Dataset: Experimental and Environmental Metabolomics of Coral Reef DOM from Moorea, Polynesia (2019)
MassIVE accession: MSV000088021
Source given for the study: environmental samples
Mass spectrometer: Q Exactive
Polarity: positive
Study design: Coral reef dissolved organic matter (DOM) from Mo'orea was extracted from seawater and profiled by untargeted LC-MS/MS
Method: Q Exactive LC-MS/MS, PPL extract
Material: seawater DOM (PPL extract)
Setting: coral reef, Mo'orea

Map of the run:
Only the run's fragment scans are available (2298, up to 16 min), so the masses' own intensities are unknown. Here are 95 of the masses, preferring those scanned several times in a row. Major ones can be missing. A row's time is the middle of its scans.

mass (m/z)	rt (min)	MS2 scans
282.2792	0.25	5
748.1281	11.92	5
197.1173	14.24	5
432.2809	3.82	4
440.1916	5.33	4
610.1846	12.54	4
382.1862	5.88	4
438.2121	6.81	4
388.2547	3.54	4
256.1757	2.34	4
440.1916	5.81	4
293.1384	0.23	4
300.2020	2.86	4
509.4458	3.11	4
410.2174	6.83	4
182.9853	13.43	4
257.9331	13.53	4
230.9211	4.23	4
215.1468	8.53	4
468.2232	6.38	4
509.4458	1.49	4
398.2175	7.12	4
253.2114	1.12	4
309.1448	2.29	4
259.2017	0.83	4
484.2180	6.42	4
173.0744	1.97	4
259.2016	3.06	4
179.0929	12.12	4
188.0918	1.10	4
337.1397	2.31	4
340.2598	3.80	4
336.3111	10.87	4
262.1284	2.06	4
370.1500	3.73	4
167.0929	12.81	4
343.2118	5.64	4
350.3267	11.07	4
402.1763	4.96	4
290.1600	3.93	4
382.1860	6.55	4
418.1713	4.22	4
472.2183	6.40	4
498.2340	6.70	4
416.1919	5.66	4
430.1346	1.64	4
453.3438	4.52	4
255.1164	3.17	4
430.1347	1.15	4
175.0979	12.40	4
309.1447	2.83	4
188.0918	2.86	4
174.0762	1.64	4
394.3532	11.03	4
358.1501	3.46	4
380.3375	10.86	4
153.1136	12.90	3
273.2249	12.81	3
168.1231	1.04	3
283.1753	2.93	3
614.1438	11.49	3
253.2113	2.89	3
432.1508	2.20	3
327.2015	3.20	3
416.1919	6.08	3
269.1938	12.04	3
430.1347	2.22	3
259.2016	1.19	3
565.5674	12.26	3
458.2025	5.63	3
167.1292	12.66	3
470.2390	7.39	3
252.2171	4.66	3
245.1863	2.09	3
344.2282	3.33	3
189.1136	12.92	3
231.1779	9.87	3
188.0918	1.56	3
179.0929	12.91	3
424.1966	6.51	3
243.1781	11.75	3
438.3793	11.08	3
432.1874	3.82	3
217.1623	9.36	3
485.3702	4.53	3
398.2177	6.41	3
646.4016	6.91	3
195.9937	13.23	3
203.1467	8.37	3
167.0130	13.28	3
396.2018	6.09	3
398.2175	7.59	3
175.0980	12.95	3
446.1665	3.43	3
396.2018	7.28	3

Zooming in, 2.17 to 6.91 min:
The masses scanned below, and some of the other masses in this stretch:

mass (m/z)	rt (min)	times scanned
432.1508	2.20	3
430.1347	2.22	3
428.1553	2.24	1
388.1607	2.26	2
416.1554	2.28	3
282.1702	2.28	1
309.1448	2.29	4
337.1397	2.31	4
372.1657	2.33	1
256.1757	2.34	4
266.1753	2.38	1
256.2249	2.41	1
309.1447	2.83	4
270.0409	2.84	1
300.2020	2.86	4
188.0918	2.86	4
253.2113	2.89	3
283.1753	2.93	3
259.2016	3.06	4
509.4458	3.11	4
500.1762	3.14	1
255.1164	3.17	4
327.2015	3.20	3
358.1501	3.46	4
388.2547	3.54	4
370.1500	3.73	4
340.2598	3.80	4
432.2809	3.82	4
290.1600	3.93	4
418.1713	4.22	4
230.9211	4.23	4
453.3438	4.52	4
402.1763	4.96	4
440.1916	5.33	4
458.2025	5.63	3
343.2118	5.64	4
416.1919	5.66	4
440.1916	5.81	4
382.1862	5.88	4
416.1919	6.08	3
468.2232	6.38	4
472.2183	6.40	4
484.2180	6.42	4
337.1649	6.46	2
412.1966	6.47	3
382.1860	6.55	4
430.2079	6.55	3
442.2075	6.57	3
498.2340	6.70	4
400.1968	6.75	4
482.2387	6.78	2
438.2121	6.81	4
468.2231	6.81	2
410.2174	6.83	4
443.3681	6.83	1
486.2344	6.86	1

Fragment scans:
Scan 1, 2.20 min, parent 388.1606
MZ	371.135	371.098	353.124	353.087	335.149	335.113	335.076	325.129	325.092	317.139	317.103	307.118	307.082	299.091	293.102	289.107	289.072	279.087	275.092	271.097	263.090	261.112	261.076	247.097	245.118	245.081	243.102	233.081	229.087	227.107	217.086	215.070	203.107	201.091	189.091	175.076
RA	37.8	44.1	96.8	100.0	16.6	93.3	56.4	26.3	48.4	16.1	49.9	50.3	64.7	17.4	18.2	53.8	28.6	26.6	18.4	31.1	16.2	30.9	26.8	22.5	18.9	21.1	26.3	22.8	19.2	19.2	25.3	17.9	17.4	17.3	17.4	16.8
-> C17H26NO9+; most likely C17H22O9 as [M+NH4]+. No structure assigned.
Peak formulas, by exact mass:
- 175.076 = C11H11O2+
- 189.091 = C12H13O2+
- 201.091 = C13H13O2+
- 203.107 = C13H15O2+
- 227.107 = C15H15O2+
- 229.087 = C14H13O3+
- 243.102 = C15H15O3+
- 245.081 = C14H13O4+
- 245.118 = C15H17O3+
- 247.097 = C14H15O4+
- 261.076 = C14H13O5+
- 261.112 = C15H17O4+
- 271.097 = C16H15O4+
- 275.092 = C15H15O5+
- 279.087 = C14H15O6+
- 289.072 = C15H13O6+
- 289.107 = C16H17O5+
- 293.102 = C15H17O6+
- 299.091 = C17H15O5+
- 307.082 = C15H15O7+
- 307.118 = C16H19O6+
- 317.103 = C17H17O6+
- 325.092 = C15H17O8+
- 325.129 = C16H21O7+
- 335.113 = C17H19O7+
- 353.124 = C17H21O8+
- 371.135 = C17H23O9+

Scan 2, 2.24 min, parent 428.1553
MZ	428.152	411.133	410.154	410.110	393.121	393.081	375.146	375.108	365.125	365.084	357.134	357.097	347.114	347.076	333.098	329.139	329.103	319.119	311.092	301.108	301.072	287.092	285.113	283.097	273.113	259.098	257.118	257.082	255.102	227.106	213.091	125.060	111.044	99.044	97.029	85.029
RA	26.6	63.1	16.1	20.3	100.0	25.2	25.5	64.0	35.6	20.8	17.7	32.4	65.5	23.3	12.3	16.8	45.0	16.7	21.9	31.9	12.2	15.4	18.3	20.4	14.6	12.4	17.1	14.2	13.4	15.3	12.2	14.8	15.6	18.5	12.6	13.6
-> C19H26NO10+; most likely C19H22O10 as [M+NH4]+. No structure assigned.
Peak formulas, by exact mass:
- 85.029 = C4H5O2+
- 97.029 = C5H5O2+
- 99.044 = C5H7O2+
- 111.044 = C6H7O2+
- 125.060 = C7H9O2+
- 213.091 = C14H13O2+
- 227.106 = C15H15O2+
- 255.102 = C16H15O3+
- 257.118 = C16H17O3+
- 259.098 = C15H15O4+
- 273.113 = C16H17O4+
- 283.097 = C17H15O4+
- 285.113 = C17H17O4+
- 287.092 = C16H15O5+
- 301.072 = C16H13O6+
- 301.108 = C17H17O5+
- 311.092 = C18H15O5+
- 319.119 = C17H19O6+
- 329.103 = C18H17O6+
- 333.098 = C17H17O7+
- 347.076 = C17H15O8+
- 347.114 = C18H19O7+
- 357.097 = C19H17O7+
- 365.125 = C18H21O8+
- 375.108 = C19H19O8+
- 428.152 = precursor

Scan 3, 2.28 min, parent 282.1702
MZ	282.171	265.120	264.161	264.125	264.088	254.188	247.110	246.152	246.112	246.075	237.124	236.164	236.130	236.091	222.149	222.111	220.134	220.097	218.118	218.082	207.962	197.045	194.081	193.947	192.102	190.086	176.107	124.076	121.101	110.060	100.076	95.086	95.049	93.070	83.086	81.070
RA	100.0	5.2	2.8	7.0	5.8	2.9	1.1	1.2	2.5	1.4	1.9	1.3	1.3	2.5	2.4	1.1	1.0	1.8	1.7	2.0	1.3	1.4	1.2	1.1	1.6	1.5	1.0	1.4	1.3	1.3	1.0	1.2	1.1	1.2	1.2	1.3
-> C15H24NO4+; most likely C15H23NO4 as [M+H]+. No structure assigned.

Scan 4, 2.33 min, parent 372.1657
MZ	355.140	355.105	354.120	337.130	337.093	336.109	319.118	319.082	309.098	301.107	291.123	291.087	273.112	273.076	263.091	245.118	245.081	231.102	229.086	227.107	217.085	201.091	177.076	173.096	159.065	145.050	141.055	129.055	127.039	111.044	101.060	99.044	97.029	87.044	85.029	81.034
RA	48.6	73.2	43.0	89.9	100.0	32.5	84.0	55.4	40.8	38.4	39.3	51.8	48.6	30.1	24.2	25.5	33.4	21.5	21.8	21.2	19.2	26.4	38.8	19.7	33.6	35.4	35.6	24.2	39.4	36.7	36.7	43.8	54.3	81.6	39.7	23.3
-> C17H26NO8+; most likely C17H22O8 as [M+NH4]+. No structure assigned.
Peak formulas, by exact mass:
- 81.034 = C5H5O+
- 85.029 = C4H5O2+
- 87.044 = C4H7O2+
- 97.029 = C5H5O2+
- 99.044 = C5H7O2+
- 101.060 = C5H9O2+
- 111.044 = C6H7O2+
- 127.039 = C6H7O3+
- 129.055 = C6H9O3+
- 141.055 = C7H9O3+
- 145.050 = C6H9O4+
- 159.065 = C7H11O4+
- 173.096 = C12H13O+
- 177.076 = C7H13O5+
- 201.091 = C13H13O2+
- 227.107 = C15H15O2+
- 229.086 = C14H13O3+
- 231.102 = C14H15O3+
- 245.081 = C14H13O4+
- 245.118 = C15H17O3+
- 263.091 = C14H15O5+
- 273.076 = C15H13O5+
- 273.112 = C16H17O4+
- 291.087 = C15H15O6+
- 291.123 = C16H19O5+
- 301.107 = C17H17O5+
- 309.098 = C15H17O7+
- 319.118 = C17H19O6+
- 337.130 = C17H21O7+
- 355.140 = C17H23O8+

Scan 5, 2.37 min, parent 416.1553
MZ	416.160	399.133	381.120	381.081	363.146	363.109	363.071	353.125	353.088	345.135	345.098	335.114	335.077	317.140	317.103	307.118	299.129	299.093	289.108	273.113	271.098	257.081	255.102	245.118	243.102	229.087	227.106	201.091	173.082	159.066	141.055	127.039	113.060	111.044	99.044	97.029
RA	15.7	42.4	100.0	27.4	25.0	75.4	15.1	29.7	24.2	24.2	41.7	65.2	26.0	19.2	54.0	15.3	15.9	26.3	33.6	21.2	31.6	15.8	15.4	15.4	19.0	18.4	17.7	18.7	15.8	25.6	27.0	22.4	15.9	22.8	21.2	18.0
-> C18H26NO10+; most likely C18H22O10 as [M+NH4]+. No structure assigned.
Peak formulas, by exact mass:
- 97.029 = C5H5O2+
- 99.044 = C5H7O2+
- 111.044 = C6H7O2+
- 113.060 = C6H9O2+
- 127.039 = C6H7O3+
- 141.055 = C7H9O3+
- 159.066 = C7H11O4+
- 173.082 = C8H13O4+
- 201.091 = C13H13O2+
- 227.106 = C15H15O2+
- 243.102 = C15H15O3+
- 245.118 = C15H17O3+
- 255.102 = C16H15O3+
- 257.081 = C15H13O4+
- 271.098 = C16H15O4+
- 273.113 = C16H17O4+
- 289.108 = C16H17O5+
- 299.093 = C17H15O5+
- 307.118 = C16H19O6+
- 317.103 = C17H17O6+
- 335.077 = C16H15O8+
- 335.114 = C17H19O7+
- 345.098 = C18H17O7+
- 353.088 = C16H17O9+
- 363.109 = C18H19O8+
- 416.160 = precursor

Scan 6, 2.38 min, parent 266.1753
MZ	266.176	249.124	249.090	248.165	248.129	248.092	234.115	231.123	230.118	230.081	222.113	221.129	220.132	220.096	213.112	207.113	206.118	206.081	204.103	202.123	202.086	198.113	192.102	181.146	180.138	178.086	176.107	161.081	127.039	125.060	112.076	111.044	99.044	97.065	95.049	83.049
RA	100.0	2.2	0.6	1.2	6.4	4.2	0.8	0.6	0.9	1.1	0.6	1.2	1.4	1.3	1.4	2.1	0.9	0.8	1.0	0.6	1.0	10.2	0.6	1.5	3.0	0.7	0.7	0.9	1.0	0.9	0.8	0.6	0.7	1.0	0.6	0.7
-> Best ion formula, uncertain: C15H24NO3+.

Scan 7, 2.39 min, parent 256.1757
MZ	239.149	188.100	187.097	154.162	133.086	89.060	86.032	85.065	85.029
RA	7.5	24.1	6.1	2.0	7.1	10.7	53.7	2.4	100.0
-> Tentatively pentaethylene glycol, OCCOCCOCCOCCOCCO (C10H22O6, [M+NH4]+). Another ion of the same compound would help confirm this.
Peak formulas, by exact mass:
- 85.029 = C4H5O2+
- 89.060 = C4H9O2+
- 133.086 = C6H13O3+
- 239.149 = C10H23O6+

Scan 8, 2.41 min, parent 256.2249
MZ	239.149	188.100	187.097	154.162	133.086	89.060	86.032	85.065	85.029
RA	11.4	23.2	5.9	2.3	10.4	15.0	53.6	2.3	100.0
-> No annotation.

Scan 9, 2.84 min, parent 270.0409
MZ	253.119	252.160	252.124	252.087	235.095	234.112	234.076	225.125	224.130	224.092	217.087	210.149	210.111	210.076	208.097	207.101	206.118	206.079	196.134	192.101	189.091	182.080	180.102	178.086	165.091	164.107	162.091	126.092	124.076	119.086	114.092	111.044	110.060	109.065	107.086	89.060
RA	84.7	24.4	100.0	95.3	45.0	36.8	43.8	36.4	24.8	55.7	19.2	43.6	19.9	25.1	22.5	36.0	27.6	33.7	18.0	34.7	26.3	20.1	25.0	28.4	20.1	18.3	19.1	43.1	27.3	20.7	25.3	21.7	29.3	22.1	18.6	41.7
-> Low-mass fragments fit 89.060 C4H9O2+. Possible markers: 89.060 (polyethylene glycol unit).

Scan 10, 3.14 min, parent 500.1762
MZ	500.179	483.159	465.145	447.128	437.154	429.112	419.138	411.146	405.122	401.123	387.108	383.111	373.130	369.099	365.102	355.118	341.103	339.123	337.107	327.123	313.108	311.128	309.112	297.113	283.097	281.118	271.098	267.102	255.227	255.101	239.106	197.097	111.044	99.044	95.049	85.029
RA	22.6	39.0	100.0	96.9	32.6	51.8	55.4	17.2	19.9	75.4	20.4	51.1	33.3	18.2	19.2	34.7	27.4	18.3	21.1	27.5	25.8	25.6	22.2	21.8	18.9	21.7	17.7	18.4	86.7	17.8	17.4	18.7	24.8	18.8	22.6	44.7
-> Best ion formula, uncertain: C22H30NO12+.
Peak formulas, by exact mass:
- 85.029 = C4H5O2+
- 95.049 = C6H7O+
- 99.044 = C5H7O2+
- 111.044 = C6H7O2+
- 197.097 = C14H13O+
- 239.106 = C16H15O2+
- 255.101 = C16H15O3+
- 267.102 = C17H15O3+
- 309.112 = C19H17O4+
- 311.128 = C19H19O4+
- 327.123 = C19H19O5+
- 337.107 = C20H17O5+
- 339.123 = C20H19O5+
- 341.103 = C19H17O6+
- 355.118 = C20H19O6+
- 365.102 = C21H17O6+
- 373.130 = C20H21O7+
- 387.108 = C20H19O8+
- 401.123 = C21H21O8+
- 437.154 = C17H27NO12+•
- 447.128 = C22H23O10+
- 500.179 = precursor

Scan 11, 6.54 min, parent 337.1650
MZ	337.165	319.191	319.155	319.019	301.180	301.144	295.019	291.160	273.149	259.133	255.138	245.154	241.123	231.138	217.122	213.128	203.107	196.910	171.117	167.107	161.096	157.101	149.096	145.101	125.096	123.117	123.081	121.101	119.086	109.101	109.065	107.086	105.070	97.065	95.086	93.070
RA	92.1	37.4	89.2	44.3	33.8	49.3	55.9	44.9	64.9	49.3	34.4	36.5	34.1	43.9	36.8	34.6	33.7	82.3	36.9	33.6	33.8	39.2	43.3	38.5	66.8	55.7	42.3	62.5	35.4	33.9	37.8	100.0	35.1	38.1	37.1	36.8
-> C18H25O6+; most likely C18H24O6 as [M+H]+. No structure assigned.
Peak formulas, by exact mass:
- 93.070 = C7H9+
- 95.086 = C7H11+
- 97.065 = C6H9O+
- 105.070 = C8H9+
- 107.086 = C8H11+
- 109.065 = C7H9O+
- 109.101 = C8H13+
- 119.086 = C9H11+
- 121.101 = C9H13+
- 123.081 = C8H11O+
- 123.117 = C9H15+
- 125.096 = C8H13O+
- 145.101 = C11H13+
- 149.096 = C10H13O+
- 157.101 = C12H13+
- 161.096 = C11H13O+
- 167.107 = C10H15O2+
- 171.117 = C13H15+
- 203.107 = C13H15O2+
- 213.128 = C15H17O+
- 217.122 = C14H17O2+
- 231.138 = C15H19O2+
- 241.123 = C16H17O2+
- 245.154 = C16H21O2+
- 255.138 = C17H19O2+
- 259.133 = C16H19O3+
- 273.149 = C17H21O3+
- 291.160 = C17H23O4+
- 301.144 = C18H21O4+
- 319.155 = C18H23O5+
- 337.165 = precursor

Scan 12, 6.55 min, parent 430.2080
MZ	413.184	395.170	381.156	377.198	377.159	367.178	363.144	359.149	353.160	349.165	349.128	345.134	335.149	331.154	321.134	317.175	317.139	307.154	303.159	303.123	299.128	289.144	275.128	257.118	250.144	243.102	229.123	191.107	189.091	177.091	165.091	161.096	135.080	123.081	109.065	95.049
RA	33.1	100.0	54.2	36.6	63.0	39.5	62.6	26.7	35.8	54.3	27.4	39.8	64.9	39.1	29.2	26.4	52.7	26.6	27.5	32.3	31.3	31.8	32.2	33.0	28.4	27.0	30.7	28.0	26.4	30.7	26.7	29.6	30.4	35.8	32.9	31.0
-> Ion formula C20H32NO9+; adduct and structure open.
Peak formulas, by exact mass:
- 95.049 = C6H7O+
- 109.065 = C7H9O+
- 123.081 = C8H11O+
- 135.080 = C9H11O+
- 161.096 = C11H13O+
- 165.091 = C10H13O2+
- 177.091 = C11H13O2+
- 189.091 = C12H13O2+
- 191.107 = C12H15O2+
- 229.123 = C15H17O2+
- 250.144 = C14H20NO3+
- 289.144 = C17H21O4+
- 299.128 = C18H19O4+
- 303.123 = C17H19O5+
- 303.159 = C18H23O4+
- 307.154 = C17H23O5+
- 317.139 = C18H21O5+
- 317.175 = C19H25O4+
- 321.134 = C17H21O6+
- 331.154 = C19H23O5+
- 335.149 = C18H23O6+
- 345.134 = C19H21O6+
- 349.128 = C18H21O7+
- 349.165 = C19H25O6+
- 353.160 = C18H25O7+
- 359.149 = C20H23O6+
- 363.144 = C19H23O7+
- 377.159 = C20H25O7+
- 381.156 = C19H25O8+
- 395.170 = C20H27O8+

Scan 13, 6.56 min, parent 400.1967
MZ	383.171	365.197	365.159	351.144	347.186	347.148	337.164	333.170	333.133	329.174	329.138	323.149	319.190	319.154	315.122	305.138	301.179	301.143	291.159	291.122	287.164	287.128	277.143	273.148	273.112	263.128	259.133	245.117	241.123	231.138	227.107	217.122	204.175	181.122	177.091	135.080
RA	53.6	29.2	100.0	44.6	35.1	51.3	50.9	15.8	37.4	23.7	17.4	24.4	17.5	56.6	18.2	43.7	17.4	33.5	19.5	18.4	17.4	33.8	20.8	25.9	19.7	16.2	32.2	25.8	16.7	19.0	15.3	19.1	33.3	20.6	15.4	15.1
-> Ion formula C19H30NO8+; adduct and structure open.
Peak formulas, by exact mass:
- 135.080 = C9H11O+
- 177.091 = C11H13O2+
- 181.122 = C11H17O2+
- 204.175 = C14H22N+
- 217.122 = C14H17O2+
- 231.138 = C15H19O2+
- 241.123 = C16H17O2+
- 259.133 = C16H19O3+
- 263.128 = C15H19O4+
- 273.112 = C16H17O4+
- 273.148 = C17H21O3+
- 277.143 = C16H21O4+
- 287.128 = C17H19O4+
- 287.164 = C18H23O3+
- 291.122 = C16H19O5+
- 291.159 = C17H23O4+
- 301.143 = C18H21O4+
- 305.138 = C17H21O5+
- 315.122 = C18H19O5+
- 319.154 = C18H23O5+
- 323.149 = C17H23O6+
- 329.138 = C19H21O5+
- 333.133 = C18H21O6+
- 337.164 = C18H25O6+
- 351.144 = C18H23O7+
- 365.159 = C19H25O7+
- 383.171 = C19H27O8+

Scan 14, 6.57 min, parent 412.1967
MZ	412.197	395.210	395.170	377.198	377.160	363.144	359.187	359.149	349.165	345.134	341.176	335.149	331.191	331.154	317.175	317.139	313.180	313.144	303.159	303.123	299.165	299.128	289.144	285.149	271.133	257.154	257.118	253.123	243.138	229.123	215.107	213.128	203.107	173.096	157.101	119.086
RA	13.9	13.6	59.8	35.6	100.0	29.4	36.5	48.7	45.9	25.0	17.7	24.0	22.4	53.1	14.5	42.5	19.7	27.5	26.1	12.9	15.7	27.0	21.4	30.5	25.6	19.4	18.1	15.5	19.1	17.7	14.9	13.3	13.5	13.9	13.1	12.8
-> C20H30NO8+; most likely C20H26O8 as [M+NH4]+. No structure assigned.
Peak formulas, by exact mass:
- 119.086 = C9H11+
- 157.101 = C12H13+
- 173.096 = C12H13O+
- 203.107 = C13H15O2+
- 213.128 = C15H17O+
- 215.107 = C14H15O2+
- 229.123 = C15H17O2+
- 243.138 = C16H19O2+
- 253.123 = C17H17O2+
- 257.154 = C17H21O2+
- 271.133 = C17H19O3+
- 285.149 = C18H21O3+
- 289.144 = C17H21O4+
- 299.128 = C18H19O4+
- 299.165 = C19H23O3+
- 303.123 = C17H19O5+
- 303.159 = C18H23O4+
- 313.144 = C19H21O4+
- 317.139 = C18H21O5+
- 317.175 = C19H25O4+
- 331.154 = C19H23O5+
- 335.149 = C18H23O6+
- 345.134 = C19H21O6+
- 349.165 = C19H25O6+
- 359.149 = C20H23O6+
- 363.144 = C19H23O7+
- 377.160 = C20H25O7+
- 395.170 = C20H27O8+
- 412.197 = precursor

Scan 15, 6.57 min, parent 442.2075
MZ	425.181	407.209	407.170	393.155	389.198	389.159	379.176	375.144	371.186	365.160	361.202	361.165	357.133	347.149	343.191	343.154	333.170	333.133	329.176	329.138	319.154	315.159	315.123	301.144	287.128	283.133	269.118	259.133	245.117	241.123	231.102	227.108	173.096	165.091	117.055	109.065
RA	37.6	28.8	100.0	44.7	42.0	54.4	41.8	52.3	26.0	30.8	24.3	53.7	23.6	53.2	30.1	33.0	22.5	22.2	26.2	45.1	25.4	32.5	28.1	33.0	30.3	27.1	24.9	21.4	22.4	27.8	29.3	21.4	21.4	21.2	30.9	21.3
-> C21H32NO9+; most likely C21H28O9 as [M+NH4]+. No structure assigned.
Peak formulas, by exact mass:
- 109.065 = C7H9O+
- 117.055 = C5H9O3+
- 165.091 = C10H13O2+
- 173.096 = C12H13O+
- 227.108 = C15H15O2+
- 231.102 = C14H15O3+
- 241.123 = C16H17O2+
- 245.117 = C15H17O3+
- 259.133 = C16H19O3+
- 283.133 = C18H19O3+
- 301.144 = C18H21O4+
- 315.123 = C18H19O5+
- 315.159 = C19H23O4+
- 319.154 = C18H23O5+
- 329.138 = C19H21O5+
- 329.176 = C20H25O4+
- 333.133 = C18H21O6+
- 333.170 = C19H25O5+
- 343.154 = C20H23O5+
- 347.149 = C19H23O6+
- 357.133 = C20H21O6+
- 361.165 = C20H25O6+
- 365.160 = C19H25O7+
- 375.144 = C20H23O7+
- 379.176 = C20H27O7+
- 389.159 = C21H25O7+
- 393.155 = C20H25O8+
- 407.170 = C21H27O8+
- 425.181 = C21H29O9+

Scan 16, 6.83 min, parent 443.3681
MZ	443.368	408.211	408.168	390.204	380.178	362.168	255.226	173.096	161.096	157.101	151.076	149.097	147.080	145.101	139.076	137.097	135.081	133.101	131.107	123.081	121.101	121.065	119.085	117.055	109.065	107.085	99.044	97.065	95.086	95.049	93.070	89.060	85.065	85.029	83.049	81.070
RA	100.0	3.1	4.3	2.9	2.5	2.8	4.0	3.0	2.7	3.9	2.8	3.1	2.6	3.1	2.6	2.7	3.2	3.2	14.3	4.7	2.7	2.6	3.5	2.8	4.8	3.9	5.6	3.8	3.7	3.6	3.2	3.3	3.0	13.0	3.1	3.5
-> Low-mass fragments fit 157.101 C12H13+, 151.076 C9H11O2+, 149.097 C10H13O+, 145.101 C11H13+, 137.097 C9H13O+, 135.081 C9H11O+, 133.101 C10H13+, 131.107 C7H15O2+, 123.081 C8H11O+, 121.101 C9H13+, 121.065 C8H9O+, 119.085 C9H11+, 117.055 C5H9O3+, 109.065 C7H9O+, 107.085 C8H11+, 99.044 C5H7O2+, 97.065 C6H9O+, 95.086 C7H11+, 95.049 C6H7O+, 93.070 C7H9+, 89.060 C4H9O2+, 85.065 C5H9O+, 85.029 C4H5O2+, 83.049 C5H7O+, 81.070 C6H9+. Possible markers: 89.060 (polyethylene glycol unit).

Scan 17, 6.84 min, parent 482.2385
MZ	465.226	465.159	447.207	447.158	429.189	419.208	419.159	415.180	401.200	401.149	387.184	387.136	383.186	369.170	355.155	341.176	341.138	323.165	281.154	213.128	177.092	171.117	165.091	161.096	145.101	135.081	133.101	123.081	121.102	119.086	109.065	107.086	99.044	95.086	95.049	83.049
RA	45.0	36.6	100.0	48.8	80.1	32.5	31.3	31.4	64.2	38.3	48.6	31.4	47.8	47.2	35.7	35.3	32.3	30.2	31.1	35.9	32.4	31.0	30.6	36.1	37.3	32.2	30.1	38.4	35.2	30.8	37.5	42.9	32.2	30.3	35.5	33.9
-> C24H36NO9+; most likely C24H32O9 as [M+NH4]+. No structure assigned.
Peak formulas, by exact mass:
- 83.049 = C5H7O+
- 95.049 = C6H7O+
- 95.086 = C7H11+
- 99.044 = C5H7O2+
- 107.086 = C8H11+
- 109.065 = C7H9O+
- 119.086 = C9H11+
- 121.102 = C9H13+
- 123.081 = C8H11O+
- 133.101 = C10H13+
- 135.081 = C9H11O+
- 145.101 = C11H13+
- 161.096 = C11H13O+
- 165.091 = C10H13O2+
- 171.117 = C13H15+
- 177.092 = C11H13O2+
- 213.128 = C15H17O+
- 323.165 = C21H23O3+
- 341.176 = C21H25O4+
- 355.155 = C21H23O5+
- 369.170 = C22H25O5+
- 383.186 = C23H27O5+
- 419.208 = C23H31O7+

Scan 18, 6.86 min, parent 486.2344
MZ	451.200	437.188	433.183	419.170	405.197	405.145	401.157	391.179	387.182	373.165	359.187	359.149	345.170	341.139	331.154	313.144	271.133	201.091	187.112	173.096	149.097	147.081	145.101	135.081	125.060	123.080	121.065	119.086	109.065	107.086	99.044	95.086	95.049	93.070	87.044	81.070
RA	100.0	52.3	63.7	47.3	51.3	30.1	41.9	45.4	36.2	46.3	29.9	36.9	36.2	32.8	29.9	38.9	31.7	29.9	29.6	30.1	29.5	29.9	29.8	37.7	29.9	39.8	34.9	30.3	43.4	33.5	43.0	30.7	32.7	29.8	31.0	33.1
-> C23H36NO10+; most likely C23H32O10 as [M+NH4]+. No structure assigned.
Peak formulas, by exact mass:
- 81.070 = C6H9+
- 87.044 = C4H7O2+
- 93.070 = C7H9+
- 95.049 = C6H7O+
- 95.086 = C7H11+
- 99.044 = C5H7O2+
- 107.086 = C8H11+
- 109.065 = C7H9O+
- 119.086 = C9H11+
- 121.065 = C8H9O+
- 123.080 = C8H11O+
- 125.060 = C7H9O2+
- 135.081 = C9H11O+
- 145.101 = C11H13+
- 147.081 = C10H11O+
- 149.097 = C10H13O+
- 173.096 = C12H13O+
- 187.112 = C13H15O+
- 201.091 = C13H13O2+
- 341.139 = C20H21O5+
- 345.170 = C20H25O5+
- 359.149 = C20H23O6+
- 359.187 = C21H27O5+
- 373.165 = C21H25O6+
- 419.170 = C22H27O8+

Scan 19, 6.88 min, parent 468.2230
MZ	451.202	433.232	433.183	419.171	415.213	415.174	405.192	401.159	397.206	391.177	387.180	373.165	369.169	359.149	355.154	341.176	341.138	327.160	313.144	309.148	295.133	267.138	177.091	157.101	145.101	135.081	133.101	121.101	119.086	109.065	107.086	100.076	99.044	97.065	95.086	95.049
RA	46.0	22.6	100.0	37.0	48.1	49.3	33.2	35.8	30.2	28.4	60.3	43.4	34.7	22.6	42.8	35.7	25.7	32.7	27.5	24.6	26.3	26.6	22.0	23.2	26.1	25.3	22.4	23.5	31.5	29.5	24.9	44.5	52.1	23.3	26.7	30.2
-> Ion formula C23H34NO9+; adduct and structure open.
Peak formulas, by exact mass:
- 95.049 = C6H7O+
- 95.086 = C7H11+
- 97.065 = C6H9O+
- 99.044 = C5H7O2+
- 107.086 = C8H11+
- 109.065 = C7H9O+
- 119.086 = C9H11+
- 121.101 = C9H13+
- 133.101 = C10H13+
- 135.081 = C9H11O+
- 145.101 = C11H13+
- 157.101 = C12H13+
- 177.091 = C11H13O2+
- 309.148 = C20H21O3+
- 327.160 = C20H23O4+
- 341.138 = C20H21O5+
- 341.176 = C21H25O4+
- 355.154 = C21H23O5+
- 359.149 = C20H23O6+
- 369.169 = C22H25O5+
- 373.165 = C21H25O6+
- 387.180 = C22H27O6+
- 401.159 = C22H25O7+
- 405.192 = C22H29O7+
- 419.171 = C22H27O8+

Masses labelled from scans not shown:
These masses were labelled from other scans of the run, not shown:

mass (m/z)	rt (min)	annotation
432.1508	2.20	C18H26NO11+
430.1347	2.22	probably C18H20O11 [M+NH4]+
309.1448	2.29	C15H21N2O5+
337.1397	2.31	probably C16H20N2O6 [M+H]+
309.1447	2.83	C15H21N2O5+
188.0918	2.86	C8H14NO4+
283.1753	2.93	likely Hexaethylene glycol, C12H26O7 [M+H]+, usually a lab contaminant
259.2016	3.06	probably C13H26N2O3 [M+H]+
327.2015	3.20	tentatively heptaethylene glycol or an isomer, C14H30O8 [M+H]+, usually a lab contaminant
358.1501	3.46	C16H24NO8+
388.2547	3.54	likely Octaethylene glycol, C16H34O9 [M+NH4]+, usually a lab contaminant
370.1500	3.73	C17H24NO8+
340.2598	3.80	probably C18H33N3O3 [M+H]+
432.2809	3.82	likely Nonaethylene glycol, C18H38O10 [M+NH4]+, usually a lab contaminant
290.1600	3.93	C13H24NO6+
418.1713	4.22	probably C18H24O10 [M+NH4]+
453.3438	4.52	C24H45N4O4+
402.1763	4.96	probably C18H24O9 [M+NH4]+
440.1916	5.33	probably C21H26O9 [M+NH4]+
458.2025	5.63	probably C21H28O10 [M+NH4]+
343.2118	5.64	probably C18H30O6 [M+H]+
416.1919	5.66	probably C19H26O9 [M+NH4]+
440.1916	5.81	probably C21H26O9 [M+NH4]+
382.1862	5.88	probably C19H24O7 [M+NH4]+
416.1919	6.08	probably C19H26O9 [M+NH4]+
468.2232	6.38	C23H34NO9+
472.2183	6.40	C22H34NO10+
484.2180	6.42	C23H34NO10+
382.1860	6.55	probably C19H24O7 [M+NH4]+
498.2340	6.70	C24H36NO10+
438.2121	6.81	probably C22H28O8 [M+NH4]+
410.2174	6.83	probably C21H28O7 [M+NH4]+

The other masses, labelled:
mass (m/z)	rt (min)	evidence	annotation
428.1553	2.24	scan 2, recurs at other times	probably C19H22O10 [M+NH4]+ (perhaps background, or a peak's tail)
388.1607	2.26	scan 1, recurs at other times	probably C17H22O9 [M+NH4]+ (perhaps background, or a peak's tail)
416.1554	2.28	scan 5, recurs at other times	probably C18H22O10 [M+NH4]+ (perhaps background, or a peak's tail)
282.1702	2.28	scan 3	probably C15H23NO4 [M+H]+
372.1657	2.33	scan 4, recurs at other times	probably C17H22O8 [M+NH4]+ (perhaps background, or a peak's tail)
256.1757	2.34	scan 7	tentatively pentaethylene glycol, C10H22O6 [M+NH4]+, usually a lab contaminant
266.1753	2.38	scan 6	tentatively C15H24NO3+
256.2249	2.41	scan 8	no label
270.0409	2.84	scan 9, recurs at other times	no label (perhaps background, or a peak's tail)
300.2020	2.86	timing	probably [M+NH4]+ of the molecule that gives 283.1753 (likely Hexaethylene glycol), usually a lab contaminant
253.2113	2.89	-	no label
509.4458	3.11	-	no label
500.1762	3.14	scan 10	tentatively C22H30NO12+
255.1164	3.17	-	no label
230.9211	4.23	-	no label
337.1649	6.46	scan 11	probably C18H24O6 [M+H]+
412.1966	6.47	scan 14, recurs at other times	probably C20H26O8 [M+NH4]+ (perhaps background, or a peak's tail)
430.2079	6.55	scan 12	C20H32NO9+
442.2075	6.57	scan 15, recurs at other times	probably C21H28O9 [M+NH4]+ (perhaps background, or a peak's tail)
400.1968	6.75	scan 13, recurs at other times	C19H30NO8+ (perhaps background, or a peak's tail)
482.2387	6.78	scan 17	probably C24H32O9 [M+NH4]+
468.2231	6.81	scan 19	C23H34NO9+
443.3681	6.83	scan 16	no label
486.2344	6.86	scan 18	probably C23H32O10 [M+NH4]+

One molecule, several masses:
- At 2.93 min, 2 masses probably come from one molecule, likely Hexaethylene glycol (C12H26O7), usually a lab contaminant: 283.1753 [M+H]+ and 300.2020 [M+NH4]+.